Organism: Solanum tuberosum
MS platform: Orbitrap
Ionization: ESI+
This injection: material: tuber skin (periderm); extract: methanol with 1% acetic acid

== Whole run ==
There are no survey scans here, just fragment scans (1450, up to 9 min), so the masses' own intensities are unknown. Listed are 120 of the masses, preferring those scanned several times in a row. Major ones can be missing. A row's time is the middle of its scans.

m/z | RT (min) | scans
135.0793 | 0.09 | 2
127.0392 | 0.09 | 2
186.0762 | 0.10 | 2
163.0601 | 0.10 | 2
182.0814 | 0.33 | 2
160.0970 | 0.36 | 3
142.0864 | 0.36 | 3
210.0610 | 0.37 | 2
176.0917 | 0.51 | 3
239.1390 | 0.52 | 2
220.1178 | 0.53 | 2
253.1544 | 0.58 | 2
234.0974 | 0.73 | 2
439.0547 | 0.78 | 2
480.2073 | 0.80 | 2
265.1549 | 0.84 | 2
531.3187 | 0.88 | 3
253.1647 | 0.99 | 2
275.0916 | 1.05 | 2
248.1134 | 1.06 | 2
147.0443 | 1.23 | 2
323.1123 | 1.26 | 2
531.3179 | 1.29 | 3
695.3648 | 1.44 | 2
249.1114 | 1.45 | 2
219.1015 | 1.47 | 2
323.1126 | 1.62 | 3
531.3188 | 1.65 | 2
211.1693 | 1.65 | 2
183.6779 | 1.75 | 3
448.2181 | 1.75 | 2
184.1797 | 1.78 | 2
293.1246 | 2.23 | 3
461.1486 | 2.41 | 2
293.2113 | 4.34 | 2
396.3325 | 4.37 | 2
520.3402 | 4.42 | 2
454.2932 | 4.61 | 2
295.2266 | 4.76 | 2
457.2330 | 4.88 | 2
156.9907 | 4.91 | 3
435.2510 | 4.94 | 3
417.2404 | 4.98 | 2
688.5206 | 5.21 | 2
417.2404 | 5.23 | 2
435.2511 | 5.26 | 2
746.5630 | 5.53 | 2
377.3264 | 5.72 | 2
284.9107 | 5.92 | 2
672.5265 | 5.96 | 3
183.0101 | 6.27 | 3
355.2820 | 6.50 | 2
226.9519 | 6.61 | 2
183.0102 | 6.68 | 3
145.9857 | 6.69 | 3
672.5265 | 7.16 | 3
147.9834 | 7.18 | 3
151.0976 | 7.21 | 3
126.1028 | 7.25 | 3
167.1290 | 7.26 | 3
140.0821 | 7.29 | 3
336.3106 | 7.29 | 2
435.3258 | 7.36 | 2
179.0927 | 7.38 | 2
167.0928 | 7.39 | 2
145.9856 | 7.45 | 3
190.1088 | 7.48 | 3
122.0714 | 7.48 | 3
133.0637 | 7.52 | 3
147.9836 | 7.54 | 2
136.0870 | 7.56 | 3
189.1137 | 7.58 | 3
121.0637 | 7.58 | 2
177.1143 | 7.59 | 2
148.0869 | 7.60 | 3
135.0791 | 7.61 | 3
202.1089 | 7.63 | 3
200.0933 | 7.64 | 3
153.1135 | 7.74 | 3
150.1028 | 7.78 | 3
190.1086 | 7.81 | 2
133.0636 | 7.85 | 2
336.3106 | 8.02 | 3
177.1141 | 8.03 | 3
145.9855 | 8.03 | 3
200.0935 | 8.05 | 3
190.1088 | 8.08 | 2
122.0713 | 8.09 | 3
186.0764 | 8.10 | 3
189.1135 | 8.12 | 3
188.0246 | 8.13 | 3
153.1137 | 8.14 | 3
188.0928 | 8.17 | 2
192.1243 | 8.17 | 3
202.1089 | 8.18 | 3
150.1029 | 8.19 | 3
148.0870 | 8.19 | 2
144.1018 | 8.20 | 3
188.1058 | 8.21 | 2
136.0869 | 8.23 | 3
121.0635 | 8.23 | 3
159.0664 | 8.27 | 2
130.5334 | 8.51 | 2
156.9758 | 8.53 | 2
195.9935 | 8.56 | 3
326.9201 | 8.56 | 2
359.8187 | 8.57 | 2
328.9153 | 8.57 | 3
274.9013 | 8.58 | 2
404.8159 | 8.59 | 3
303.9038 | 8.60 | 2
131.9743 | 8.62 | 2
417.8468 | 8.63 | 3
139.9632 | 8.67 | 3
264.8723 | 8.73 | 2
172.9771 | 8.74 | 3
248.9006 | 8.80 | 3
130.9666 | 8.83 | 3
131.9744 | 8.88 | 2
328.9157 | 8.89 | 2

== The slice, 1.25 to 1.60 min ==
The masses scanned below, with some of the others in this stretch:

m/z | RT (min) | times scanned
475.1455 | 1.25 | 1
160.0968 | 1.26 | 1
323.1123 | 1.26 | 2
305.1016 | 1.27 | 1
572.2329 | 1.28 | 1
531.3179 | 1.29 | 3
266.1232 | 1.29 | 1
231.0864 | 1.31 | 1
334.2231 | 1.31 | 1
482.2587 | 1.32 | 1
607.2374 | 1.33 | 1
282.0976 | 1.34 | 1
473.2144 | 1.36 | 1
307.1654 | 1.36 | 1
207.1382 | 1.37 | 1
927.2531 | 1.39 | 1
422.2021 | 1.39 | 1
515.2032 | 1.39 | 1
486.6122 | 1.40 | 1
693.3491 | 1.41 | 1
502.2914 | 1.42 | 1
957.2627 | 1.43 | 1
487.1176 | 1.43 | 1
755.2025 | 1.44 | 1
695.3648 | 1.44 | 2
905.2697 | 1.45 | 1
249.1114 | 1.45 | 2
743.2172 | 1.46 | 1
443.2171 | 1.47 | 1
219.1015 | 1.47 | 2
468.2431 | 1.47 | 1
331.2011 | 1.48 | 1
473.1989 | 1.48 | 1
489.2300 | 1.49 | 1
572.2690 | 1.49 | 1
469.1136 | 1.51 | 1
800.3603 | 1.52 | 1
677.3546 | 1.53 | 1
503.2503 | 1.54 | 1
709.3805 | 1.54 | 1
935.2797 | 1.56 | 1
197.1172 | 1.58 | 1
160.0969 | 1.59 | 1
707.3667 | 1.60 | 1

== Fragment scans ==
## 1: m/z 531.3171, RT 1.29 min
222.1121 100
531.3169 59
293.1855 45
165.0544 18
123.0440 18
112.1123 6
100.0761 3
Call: [M+H]+ of Kukoamine A (C28H42N4O6); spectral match. O=C(CCc1ccc(O)c(O)c1)NCCCNCCCCNCCCNC(=O)CCc1ccc(O)c(O)c1 Ambiguous: Kukoamine B (NCCCN(CCCCNCCCNC(=O)CCc1ccc(O)c(O)c1)C(=O)CCc1ccc(O)c(O)c1) fits too. Compound class: Phenols.
Assigned peaks:
  100.0761 = C5H10NO+
  112.1123 = C7H14N+
  123.0440 = C7H7O2+
  165.0544 = C9H9O3+
  293.1855 = C16H25N2O3+
  531.3169 = precursor

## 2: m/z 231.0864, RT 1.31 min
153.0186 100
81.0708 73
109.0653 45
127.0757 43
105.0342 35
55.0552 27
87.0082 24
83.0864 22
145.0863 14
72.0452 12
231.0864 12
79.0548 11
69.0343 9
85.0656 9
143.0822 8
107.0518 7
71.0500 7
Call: Composition C10H15O6+; not identified further. Estimated probability 0.94.
Assigned peaks:
  55.0552 = C4H7+
  69.0343 = C4H5O+
  71.0500 = C4H7O+
  79.0548 = C6H7+
  81.0708 = C6H9+
  83.0864 = C6H11+
  85.0656 = C5H9O+
  87.0082 = C3H3O3+
  105.0342 = C7H5O+
  109.0653 = C7H9O+
  127.0757 = C7H11O2+
  145.0863 = C7H13O3+ (loss of C3H2O3)
  153.0186 = C7H5O4+
  231.0864 = precursor

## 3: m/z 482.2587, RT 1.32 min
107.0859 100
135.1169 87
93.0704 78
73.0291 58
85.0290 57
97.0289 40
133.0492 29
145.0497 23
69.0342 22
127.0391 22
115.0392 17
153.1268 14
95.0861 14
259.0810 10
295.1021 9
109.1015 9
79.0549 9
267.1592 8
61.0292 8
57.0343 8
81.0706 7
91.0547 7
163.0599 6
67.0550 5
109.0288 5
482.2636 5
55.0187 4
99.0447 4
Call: Ion C21H40NO11+, likely [M+NH4]+ of C21H36O11; structure open. Estimated probability 1.00. Class: Prenol lipids.
Assigned peaks:
  55.0187 = C3H3O+
  57.0343 = C3H5O+
  61.0292 = C2H5O2+
  67.0550 = C5H7+
  69.0342 = C4H5O+
  73.0291 = C3H5O2+
  79.0549 = C6H7+
  81.0706 = C6H9+
  85.0290 = C4H5O2+
  91.0547 = C7H7+
  93.0704 = C7H9+
  95.0861 = C7H11+
  97.0289 = C5H5O2+
  99.0447 = C5H7O2+
  107.0859 = C8H11+
  109.0288 = C6H5O2+
  109.1015 = C8H13+
  115.0392 = C5H7O3+
  127.0391 = C6H7O3+
  133.0492 = C5H9O4+
  135.1169 = C10H15+
  145.0497 = C6H9O4+
  163.0599 = C6H11O5+
  259.0810 = C11H15O7+
  295.1021 = C11H19O9+
  482.2636 = precursor

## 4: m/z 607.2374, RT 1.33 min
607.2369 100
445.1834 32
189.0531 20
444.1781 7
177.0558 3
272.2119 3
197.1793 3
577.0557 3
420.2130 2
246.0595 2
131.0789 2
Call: Ion C28H40NaO13+, likely [M+Na]+ of C28H40O13; structure open. Estimated probability 0.94. Class: Lignan glycosides.
Structure candidates for C28H40O13 [M+Na]+, most likely first:
  COc1cc(CC(CO)C(CO)Cc2cc(OC)c(OC3OC(CO)C(O)C(O)C3O)c(OC)c2)cc(OC)c1O 0.45
  COCC(Cc1cc(OC)c(O)c(OC)c1)C(COC1OC(CO)C(O)C(O)C1O)Cc1cc(O)c(O)c(OC)c1 0.04
  COc1cc(CC(CO)C(COC2OC(CO)C(O)C(O)C2O)Cc2cc(OC)c(O)c(OC)c2)cc(OC)c1O 0.03
  something else 0.48
Assigned peaks:
  177.0558 = C10H9O3+
  189.0531 = C9H10NaO3+
  444.1781 = C22H29NaO8+•
  445.1834 = C22H30NaO8+
  607.2369 = precursor

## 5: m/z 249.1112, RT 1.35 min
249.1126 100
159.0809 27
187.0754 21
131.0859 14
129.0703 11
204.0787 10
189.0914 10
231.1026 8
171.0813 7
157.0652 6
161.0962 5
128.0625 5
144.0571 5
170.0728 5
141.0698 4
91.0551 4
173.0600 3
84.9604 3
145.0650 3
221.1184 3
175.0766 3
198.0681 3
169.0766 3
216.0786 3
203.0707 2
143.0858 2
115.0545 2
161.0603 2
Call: Composition C14H17O4+; not identified further. Estimated probability 1.00.
Assigned peaks:
  91.0551 = C7H7+
  115.0545 = C9H7+
  128.0625 = C10H8+•
  129.0703 = C10H9+
  131.0859 = C10H11+
  141.0698 = C11H9+
  143.0858 = C11H11+
  144.0571 = C10H8O+•
  145.0650 = C10H9O+
  157.0652 = C11H9O+ (loss of C3H8O3)
  159.0809 = C11H11O+ (loss of C3H6O3)
  161.0603 = C10H9O2+ (loss of C4H8O2)
  161.0962 = C11H13O+ (loss of C3H4O3)
  170.0728 = C12H10O+•
  171.0813 = C12H11O+ (loss of C2H6O3)
  173.0600 = C11H9O2+ (loss of C3H8O2)
  175.0766 = C11H11O2+ (loss of C3H6O2)
  187.0754 = C12H11O2+ (loss of C2H6O2)
  189.0914 = C12H13O2+ (loss of C2H4O2)
  198.0681 = C13H10O2+•
  203.0707 = C12H11O3+ (loss of C2H6O)
  204.0787 = C12H12O3+•
  221.1184 = C13H17O3+ (loss of CO)
  231.1026 = C14H15O3+ (loss of H2O)
  249.1126 = precursor

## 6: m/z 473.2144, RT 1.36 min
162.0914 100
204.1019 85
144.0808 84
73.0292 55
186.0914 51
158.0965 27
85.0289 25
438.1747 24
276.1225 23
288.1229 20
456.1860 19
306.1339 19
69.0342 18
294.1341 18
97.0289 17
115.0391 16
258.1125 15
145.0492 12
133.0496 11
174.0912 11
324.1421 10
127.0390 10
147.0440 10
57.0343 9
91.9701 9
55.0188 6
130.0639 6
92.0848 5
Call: Ion C21H33N2O10+, likely [M+NH4]+ of C21H29NO10; structure open. Estimated probability 0.95.
Assigned peaks:
  55.0188 = C3H3O+
  57.0343 = C3H5O+
  69.0342 = C4H5O+
  73.0292 = C3H5O2+
  85.0289 = C4H5O2+
  97.0289 = C5H5O2+
  115.0391 = C5H7O3+
  127.0390 = C6H7O3+
  133.0496 = C5H9O4+
  144.0808 = C10H10N+
  145.0492 = C6H9O4+
  147.0440 = C9H7O2+
  158.0965 = C11H12N+
  162.0914 = C10H12NO+
  174.0912 = C11H12NO+
  186.0914 = C12H12NO+
  204.1019 = C12H14NO2+
  258.1125 = C15H16NO3+
  276.1225 = C15H18NO4+
  288.1229 = C13H20O7+•
  294.1341 = C15H20NO5+
  306.1339 = C16H20NO5+
  438.1747 = C21H28NO9+ (loss of H2O + NH3)
  456.1860 = C21H30NO10+ (loss of NH3)

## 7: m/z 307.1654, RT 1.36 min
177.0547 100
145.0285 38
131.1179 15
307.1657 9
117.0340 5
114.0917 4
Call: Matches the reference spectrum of N-(4-acetamidobutyl)-3-(4-hydroxy-3-methoxyphenyl)prop-2-enamide. Formula C16H22N2O4, ion [M+H]+, structure COc1cc(C=CC(=O)NCCCCNC(C)=O)ccc1O. (Phenylpropanoids and polyketides > Cinnamic acids and derivatives).
Assigned peaks:
  114.0917 = C6H12NO+ from *CCCCNC(C)=O
  117.0340 = C8H5O+
  131.1179 = C6H15N2O+ from *NCCCCNC(C)=O
  145.0285 = C9H5O2+
  177.0547 = C10H9O3+ feruloyl acylium
  307.1657 = precursor

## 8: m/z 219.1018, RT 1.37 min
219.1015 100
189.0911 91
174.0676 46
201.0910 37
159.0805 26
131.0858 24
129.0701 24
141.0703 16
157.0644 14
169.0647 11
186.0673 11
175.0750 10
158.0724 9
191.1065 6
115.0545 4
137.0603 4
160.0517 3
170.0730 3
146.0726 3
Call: Composition C13H15O3+; not identified further. Estimated probability 1.00.
Assigned peaks:
  115.0545 = C9H7+
  129.0701 = C10H9+ (loss of C3H6O3)
  131.0858 = C10H11+ (loss of C3H4O3)
  141.0703 = C11H9+ (loss of C2H6O3)
  157.0644 = C11H9O+ (loss of C2H6O2)
  158.0724 = C11H10O+•
  159.0805 = C11H11O+ (loss of C2H4O2)
  169.0647 = C12H9O+
  174.0676 = C11H10O2+•
  175.0750 = C11H11O2+ (loss of C2H4O)
  186.0673 = C12H10O2+•
  189.0911 = C12H13O2+ (loss of CH2O)
  191.1065 = C12H15O2+ (loss of CO)
  201.0910 = C13H13O2+ (loss of H2O)
  219.1015 = precursor

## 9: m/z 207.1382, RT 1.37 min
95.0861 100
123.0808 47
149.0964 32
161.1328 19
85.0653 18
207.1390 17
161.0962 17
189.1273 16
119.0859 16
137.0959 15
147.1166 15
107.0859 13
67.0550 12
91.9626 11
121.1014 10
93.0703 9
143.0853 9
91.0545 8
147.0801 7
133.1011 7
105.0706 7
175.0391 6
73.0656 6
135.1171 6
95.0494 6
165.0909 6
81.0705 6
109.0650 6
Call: Composition C13H19O2+; not identified further. Estimated probability 1.00.
Structure candidates for C13H18O2 [M+H]+, most likely first:
  4-Oxo-b-ionone, CC(=O)C=CC1=C(C)C(=O)CCC1(C)C 0.08
  3,5,5-trimethyl-4-[(E)-3-oxobut-1-enyl]cyclohex-2-en-1-one, CC(=O)C=CC1C(C)=CC(=O)CC1(C)C 0.05
  something else 0.87
Assigned peaks:
  67.0550 = C5H7+
  73.0656 = C4H9O+
  81.0705 = C6H9+
  85.0653 = C5H9O+
  91.0545 = C7H7+
  93.0703 = C7H9+
  95.0494 = C6H7O+
  95.0861 = C7H11+
  105.0706 = C8H9+
  107.0859 = C8H11+
  109.0650 = C7H9O+ (loss of C6H10O)
  119.0859 = C9H11+ (loss of C4H8O2)
  121.1014 = C9H13+ (loss of C4H6O2)
  123.0808 = C8H11O+ (loss of C5H8O)
  133.1011 = C10H13+ (loss of C3H6O2)
  135.1171 = C10H15+ (loss of C3H4O2)
  137.0959 = C9H13O+ (loss of C4H6O)
  143.0853 = C11H11+
  147.0801 = C10H11O+ (loss of C3H8O)
  147.1166 = C11H15+ (loss of C2H4O2)
  149.0964 = C10H13O+ (loss of C3H6O)
  161.0962 = C11H13O+ (loss of C2H6O)
  161.1328 = C12H17+ (loss of CH2O2)
  165.0909 = C10H13O2+ (loss of C3H6)
  189.1273 = C13H17O+ (loss of H2O)
  207.1390 = precursor

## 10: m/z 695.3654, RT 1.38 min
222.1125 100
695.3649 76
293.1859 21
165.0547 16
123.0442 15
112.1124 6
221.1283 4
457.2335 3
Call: Ion C37H51N4O9+, likely [M+H]+ of C37H50N4O9; structure open. Estimated probability 0.99. Class: Phenols.
Structure candidates for C37H50N4O9 [M+H]+, most likely first:
  NCCCN(CCCCN(CCCNC(=O)CCc1ccc(O)c(O)c1)C(=O)CCc1ccc(O)c(O)c1)C(=O)CCc1ccc(O)c(O)c1 0.20
  O=C(CCc1ccc(O)c(O)c1)NCCCNCCCCN(CCCNC(=O)CCc1ccc(O)c(O)c1)C(=O)CCc1ccc(O)c(O)c1 (in silico) 0.15
  something else 0.65
Assigned peaks:
  112.1124 = C7H14N+
  123.0442 = C7H7O2+
  165.0547 = C9H9O3+
  221.1283 = C12H17N2O2+
  222.1125 = C12H16NO3+
  293.1859 = C16H25N2O3+
  695.3649 = precursor

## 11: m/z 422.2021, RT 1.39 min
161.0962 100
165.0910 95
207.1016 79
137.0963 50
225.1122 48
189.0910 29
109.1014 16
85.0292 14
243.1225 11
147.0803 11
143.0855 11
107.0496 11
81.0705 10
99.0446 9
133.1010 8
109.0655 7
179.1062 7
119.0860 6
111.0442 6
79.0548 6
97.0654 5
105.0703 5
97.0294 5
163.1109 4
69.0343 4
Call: Ion C18H32NO10+, likely [M+NH4]+ of C18H28O10; structure open. Estimated probability 0.99.
Structure candidates for C18H28O10 [M+NH4]+, most likely first:
  CC(=CC=CCC(C)C(O)CC(=O)O)C(=O)OC1OC(CO)C(O)C(O)C1O 0.06
  CC(=CC=CCC(C)C(CC(=O)O)OC1OC(CO)C(O)C(O)C1O)C(=O)O 0.04
  something else 0.90
Assigned peaks:
  79.0548 = C6H7+
  81.0705 = C6H9+
  85.0292 = C4H5O2+
  97.0294 = C5H5O2+
  97.0654 = C6H9O+
  99.0446 = C5H7O2+
  105.0703 = C8H9+
  107.0496 = C7H7O+
  109.0655 = C7H9O+
  109.1014 = C8H13+
  111.0442 = C6H7O2+
  119.0860 = C9H11+
  133.1010 = C10H13+
  137.0963 = C9H13O+
  143.0855 = C11H11+
  147.0803 = C10H11O+
  161.0962 = C11H13O+
  165.0910 = C10H13O2+
  179.1062 = C11H15O2+
  189.0910 = C12H13O2+
  207.1016 = C12H15O3+
  225.1122 = C12H17O4+
  243.1225 = C12H19O5+

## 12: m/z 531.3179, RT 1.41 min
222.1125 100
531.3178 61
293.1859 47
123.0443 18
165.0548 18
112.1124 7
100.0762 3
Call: Kukoamine A, C28H42N4O6, [M+H]+, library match (level 2). SMILES O=C(CCc1ccc(O)c(O)c1)NCCCNCCCCNCCCNC(=O)CCc1ccc(O)c(O)c1 Alternative with the same formula: Kukoamine B (NCCCN(CCCCNCCCNC(=O)CCc1ccc(O)c(O)c1)C(=O)CCc1ccc(O)c(O)c1). Compound class: Benzenoids > Phenols.
Assigned peaks:
  100.0762 = C5H10NO+
  112.1124 = C7H14N+
  123.0443 = C7H7O2+
  165.0548 = C9H9O3+
  222.1125 = C12H16NO3+
  293.1859 = C16H25N2O3+
  531.3178 = precursor

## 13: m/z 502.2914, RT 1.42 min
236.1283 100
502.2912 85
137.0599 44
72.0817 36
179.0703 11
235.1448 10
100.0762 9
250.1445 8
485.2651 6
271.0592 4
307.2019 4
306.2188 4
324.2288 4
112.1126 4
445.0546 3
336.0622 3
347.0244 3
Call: Ion C27H40N3O6+, likely [M+H]+ of C27H39N3O6; structure open. Estimated probability 0.99. Class: Phenols.
Structure candidates for C27H39N3O6 [M+H]+, most likely first:
  COc1cc(CCC(=O)NCCCCNCCCNC(=O)CCc2ccc(O)c(OC)c2)ccc1O (in silico) 0.16
  COc1ccc(CCC(=O)NCCCCNCCCNC(=O)CCc2ccc(OC)c(O)c2)cc1O (in silico) 0.03
  something else 0.81
Assigned peaks:
  72.0817 = C4H10N+
  100.0762 = C5H10NO+
  137.0599 = C8H9O2+
  179.0703 = C10H11O3+
  235.1448 = C13H19N2O2+
  236.1283 = C13H18NO3+
  250.1445 = C14H20NO3+
  306.2188 = C17H28N3O2+
  307.2019 = C17H27N2O3+
  485.2651 = C27H37N2O6+ (loss of NH3)
  502.2912 = precursor

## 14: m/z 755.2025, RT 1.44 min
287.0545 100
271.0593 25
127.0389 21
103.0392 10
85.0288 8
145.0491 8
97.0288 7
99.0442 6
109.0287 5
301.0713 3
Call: [M+H]+ of C33H38O20: CC(O)(CC(=O)O)CC(=O)OCC1OC(Oc2c(-c3ccc(O)cc3)oc3cc(OC4OC(CO)C(O)C(O)C4O)cc(O)c3c2=O)C(O)C(O)C1O, or an isomer much like it. Estimated probability 0.91.
Assigned peaks:
  85.0288 = C4H5O2+
  97.0288 = C5H5O2+
  99.0442 = C5H7O2+
  103.0392 = C4H7O3+
  109.0287 = C6H5O2+
  127.0389 = C6H7O3+
  145.0491 = C6H9O4+
  287.0545 = C15H11O6+

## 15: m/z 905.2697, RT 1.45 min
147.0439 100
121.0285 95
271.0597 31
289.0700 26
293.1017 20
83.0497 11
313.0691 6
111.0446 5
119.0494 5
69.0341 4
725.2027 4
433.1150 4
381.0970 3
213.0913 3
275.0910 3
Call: Ion C42H49O22+, likely [M+H]+ of C42H48O22; structure open. Estimated probability 0.94.
Assigned peaks:
  69.0341 = C4H5O+
  83.0497 = C5H7O+
  111.0446 = C6H7O2+
  119.0494 = C8H7O+
  121.0285 = C7H5O2+
  147.0439 = C9H7O2+
  271.0597 = C15H11O5+
  289.0700 = C15H13O6+
  293.1017 = C15H17O6+

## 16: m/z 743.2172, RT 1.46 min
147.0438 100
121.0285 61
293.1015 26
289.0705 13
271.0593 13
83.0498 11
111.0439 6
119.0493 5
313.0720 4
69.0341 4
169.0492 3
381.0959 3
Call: Composition C36H39O17+; not identified further. Estimated probability 0.95.
Assigned peaks:
  83.0498 = C5H7O+
  111.0439 = C6H7O2+
  119.0493 = C8H7O+
  121.0285 = C7H5O2+
  147.0438 = C9H7O2+
  271.0593 = C15H11O5+
  289.0705 = C15H13O6+
  293.1015 = C15H17O6+
  313.0720 = C17H13O6+

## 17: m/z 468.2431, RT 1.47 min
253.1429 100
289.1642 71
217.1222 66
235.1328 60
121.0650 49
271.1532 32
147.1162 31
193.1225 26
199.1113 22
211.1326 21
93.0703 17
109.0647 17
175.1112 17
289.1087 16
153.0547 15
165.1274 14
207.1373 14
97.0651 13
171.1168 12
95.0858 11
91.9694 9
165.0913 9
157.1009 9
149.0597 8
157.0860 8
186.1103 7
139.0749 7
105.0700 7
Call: Ion C20H38NO11+, likely [M+NH4]+ of C20H34O11; structure open. Estimated probability 0.96.
Assigned peaks:
  93.0703 = C7H9+
  95.0858 = C7H11+
  97.0651 = C6H9O+
  105.0700 = C8H9+
  109.0647 = C7H9O+
  121.0650 = C8H9O+
  139.0749 = C8H11O2+
  149.0597 = C9H9O2+
  153.0547 = C8H9O3+
  157.0860 = C8H13O3+
  157.1009 = C12H13+
  165.0913 = C10H13O2+
  165.1274 = C11H17O+
  171.1168 = C13H15+
  193.1225 = C12H17O2+
  199.1113 = C14H15O+
  211.1326 = C12H19O3+
  217.1222 = C14H17O2+
  235.1328 = C14H19O3+
  253.1429 = C14H21O4+
  271.1532 = C14H23O5+
  289.1642 = C14H25O6+

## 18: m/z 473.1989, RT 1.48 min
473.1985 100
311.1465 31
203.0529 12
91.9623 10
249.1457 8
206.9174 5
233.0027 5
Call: Appears at about the same time as scan 17, and together they fit one molecule, C20H34O11, as [M+NH4]+ there and [M+Na]+ here. So this ion is probably C20H34NaO11+.
Assigned peaks:
  203.0529 = C6H12NaO6+
  249.1457 = C13H22NaO3+
  311.1465 = C14H24NaO6+
  473.1985 = precursor

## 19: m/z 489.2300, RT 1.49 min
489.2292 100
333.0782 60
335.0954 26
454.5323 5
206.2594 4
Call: Ion formula probably C21H38NaO11+. A better scan would help confirm this.

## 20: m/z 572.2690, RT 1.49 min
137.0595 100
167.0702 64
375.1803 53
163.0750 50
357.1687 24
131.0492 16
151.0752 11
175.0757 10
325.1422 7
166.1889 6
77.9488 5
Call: Ion C27H42NO12+, likely [M+NH4]+ of C27H38O12; structure open. Estimated probability 0.99. Class: Lignan glycosides.
Structure candidates for C27H38O12 [M+NH4]+, most likely first:
  COc1cc(CC(COC2OC(CO)C(O)C(O)C2O)C(CO)Cc2cc(OC)c(O)c(OC)c2)ccc1O (in silico) 0.11
  COc1cc(CC(CO)C(COC2OC(CO)C(O)C(O)C2O)Cc2cc(OC)c(O)c(OC)c2)ccc1O (in silico) 0.06
  something else 0.83
Assigned peaks:
  131.0492 = C9H7O+
  137.0595 = C8H9O2+
  151.0752 = C9H11O2+
  163.0750 = C10H11O2+
  167.0702 = C9H11O3+
  175.0757 = C11H11O2+
  375.1803 = C21H27O6+

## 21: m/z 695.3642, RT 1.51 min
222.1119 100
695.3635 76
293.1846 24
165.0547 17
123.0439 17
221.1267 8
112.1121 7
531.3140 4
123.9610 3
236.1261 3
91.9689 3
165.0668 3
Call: Ion C37H51N4O9+, likely [M+H]+ of C37H50N4O9; structure open. Estimated probability 0.99. Class: Phenols.
Structure candidates for C37H50N4O9 [M+H]+, most likely first:
  NCCCN(CCCCN(CCCNC(=O)CCc1ccc(O)c(O)c1)C(=O)CCc1ccc(O)c(O)c1)C(=O)CCc1ccc(O)c(O)c1 0.20
  O=C(CCc1ccc(O)c(O)c1)NCCCNCCCCN(CCCNC(=O)CCc1ccc(O)c(O)c1)C(=O)CCc1ccc(O)c(O)c1 (in silico) 0.15
  something else 0.65
Assigned peaks:
  112.1121 = C7H14N+
  123.0439 = C7H7O2+
  165.0547 = C9H9O3+
  695.3635 = precursor

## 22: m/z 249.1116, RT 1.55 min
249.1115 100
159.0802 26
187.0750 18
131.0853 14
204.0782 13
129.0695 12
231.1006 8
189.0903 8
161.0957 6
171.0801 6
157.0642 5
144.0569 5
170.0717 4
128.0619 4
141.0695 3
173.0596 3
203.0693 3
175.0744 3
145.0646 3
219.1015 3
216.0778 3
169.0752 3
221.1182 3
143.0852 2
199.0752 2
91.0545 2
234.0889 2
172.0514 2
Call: Composition C14H17O4+; not identified further. May be an in-source fragment. Estimated probability 1.00.
Assigned peaks:
  91.0545 = C7H7+
  128.0619 = C10H8+•
  129.0695 = C10H9+
  131.0853 = C10H11+
  141.0695 = C11H9+
  143.0852 = C11H11+
  144.0569 = C10H8O+•
  145.0646 = C10H9O+
  159.0802 = C11H11O+ (loss of C3H6O3)
  161.0957 = C11H13O+ (loss of C3H4O3)
  171.0801 = C12H11O+ (loss of C2H6O3)
  173.0596 = C11H9O2+ (loss of C3H8O2)
  187.0750 = C12H11O2+ (loss of C2H6O2)
  199.0752 = C13H11O2+
  204.0782 = C12H12O3+•
  216.0778 = C13H12O3+•
  219.1015 = C13H15O3+ (loss of CH2O)
  221.1182 = C13H17O3+ (loss of CO)
  249.1115 = precursor

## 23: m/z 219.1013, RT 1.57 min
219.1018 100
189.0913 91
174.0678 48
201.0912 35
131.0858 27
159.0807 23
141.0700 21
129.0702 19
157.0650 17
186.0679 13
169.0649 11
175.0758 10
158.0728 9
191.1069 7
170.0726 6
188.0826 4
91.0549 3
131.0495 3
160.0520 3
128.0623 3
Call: Composition C13H15O3+; not identified further. Estimated probability 1.00.
Assigned peaks:
  129.0702 = C10H9+ (loss of C3H6O3)
  131.0858 = C10H11+ (loss of C3H4O3)
  141.0700 = C11H9+ (loss of C2H6O3)
  157.0650 = C11H9O+ (loss of C2H6O2)
  159.0807 = C11H11O+ (loss of C2H4O2)
  169.0649 = C12H9O+
  174.0678 = C11H10O2+•
  175.0758 = C11H11O2+ (loss of C2H4O)
  186.0679 = C12H10O2+•
  189.0913 = C12H13O2+ (loss of CH2O)
  191.1069 = C12H15O2+ (loss of CO)
  201.0912 = C13H13O2+ (loss of H2O)
  219.1018 = precursor

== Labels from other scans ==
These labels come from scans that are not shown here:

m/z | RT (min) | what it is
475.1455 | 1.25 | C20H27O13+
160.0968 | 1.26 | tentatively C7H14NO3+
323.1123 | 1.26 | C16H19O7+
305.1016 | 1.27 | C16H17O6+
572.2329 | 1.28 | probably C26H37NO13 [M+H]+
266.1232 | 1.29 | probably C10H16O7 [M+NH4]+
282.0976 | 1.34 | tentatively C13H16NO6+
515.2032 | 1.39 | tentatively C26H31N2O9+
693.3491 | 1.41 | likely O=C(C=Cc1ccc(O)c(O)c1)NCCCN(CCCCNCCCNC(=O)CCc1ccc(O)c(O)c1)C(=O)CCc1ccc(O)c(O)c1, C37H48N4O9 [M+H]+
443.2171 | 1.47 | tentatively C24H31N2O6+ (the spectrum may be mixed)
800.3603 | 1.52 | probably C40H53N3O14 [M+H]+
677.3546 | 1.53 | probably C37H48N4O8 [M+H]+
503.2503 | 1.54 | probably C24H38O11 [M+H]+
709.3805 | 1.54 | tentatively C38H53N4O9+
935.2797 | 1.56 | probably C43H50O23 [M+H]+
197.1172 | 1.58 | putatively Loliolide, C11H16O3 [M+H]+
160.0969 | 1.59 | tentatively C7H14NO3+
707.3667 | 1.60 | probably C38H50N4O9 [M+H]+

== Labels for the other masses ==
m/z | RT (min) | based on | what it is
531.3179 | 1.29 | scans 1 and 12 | putatively Kukoamine A or an isomer, C28H42N4O6 [M+H]+
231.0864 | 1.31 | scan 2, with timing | probably [M+H-H2O]+ of the molecule that gives 266.1232 (C10H16O7)
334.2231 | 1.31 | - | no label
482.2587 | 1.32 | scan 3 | probably C21H36O11 [M+NH4]+
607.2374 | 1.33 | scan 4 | probably C28H40O13 [M+Na]+
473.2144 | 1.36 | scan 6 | probably C21H29NO10 [M+NH4]+
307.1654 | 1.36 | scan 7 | putatively N-(4-acetamidobutyl)-3-(4-hydroxy-3-methoxyphenyl)prop-2-enamide, C16H22N2O4 [M+H]+
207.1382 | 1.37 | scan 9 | C13H19O2+
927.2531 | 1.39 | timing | probably [M+Na]+ of the molecule that gives 905.2697 (C42H48O22)
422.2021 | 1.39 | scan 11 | probably C18H28O10 [M+NH4]+
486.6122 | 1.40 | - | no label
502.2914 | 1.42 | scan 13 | probably C27H39N3O6 [M+H]+
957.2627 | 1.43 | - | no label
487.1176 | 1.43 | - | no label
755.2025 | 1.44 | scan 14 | CC(O)(CC(=O)O)CC(=O)OCC1OC(Oc2c(-c3ccc(O)cc3)oc3cc(OC4OC(CO)C(O)C(O)C4O)cc(O)c3c2=O)C(O)C(O)C1O or an isomer, C33H38O20 [M+H]+
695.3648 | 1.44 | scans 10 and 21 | probably C37H50N4O9 [M+H]+
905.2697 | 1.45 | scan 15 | probably C42H48O22 [M+H]+
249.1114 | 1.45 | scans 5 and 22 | C14H17O4+
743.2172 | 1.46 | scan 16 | C36H39O17+
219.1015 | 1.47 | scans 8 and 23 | C13H15O3+
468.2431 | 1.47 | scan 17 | probably C20H34O11 [M+NH4]+
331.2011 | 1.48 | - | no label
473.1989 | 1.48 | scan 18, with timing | probably [M+Na]+ of the molecule that gives 468.2431 (C20H34O11)
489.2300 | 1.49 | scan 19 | tentatively C21H38NaO11+
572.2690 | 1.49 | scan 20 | probably C27H38O12 [M+NH4]+
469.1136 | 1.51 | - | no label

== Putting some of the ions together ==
- At 1.29 min, 2 masses probably come from one molecule, C10H16O7: 266.1232 [M+NH4]+ and 231.0864 [M+H-H2O]+.
- At 1.45 min, 2 masses probably come from one molecule, C42H48O22: 905.2697 [M+H]+ and 927.2531 [M+Na]+.
- At 1.47 min, 2 masses probably come from one molecule, C20H34O11: 468.2431 [M+NH4]+ and 473.1989 [M+Na]+.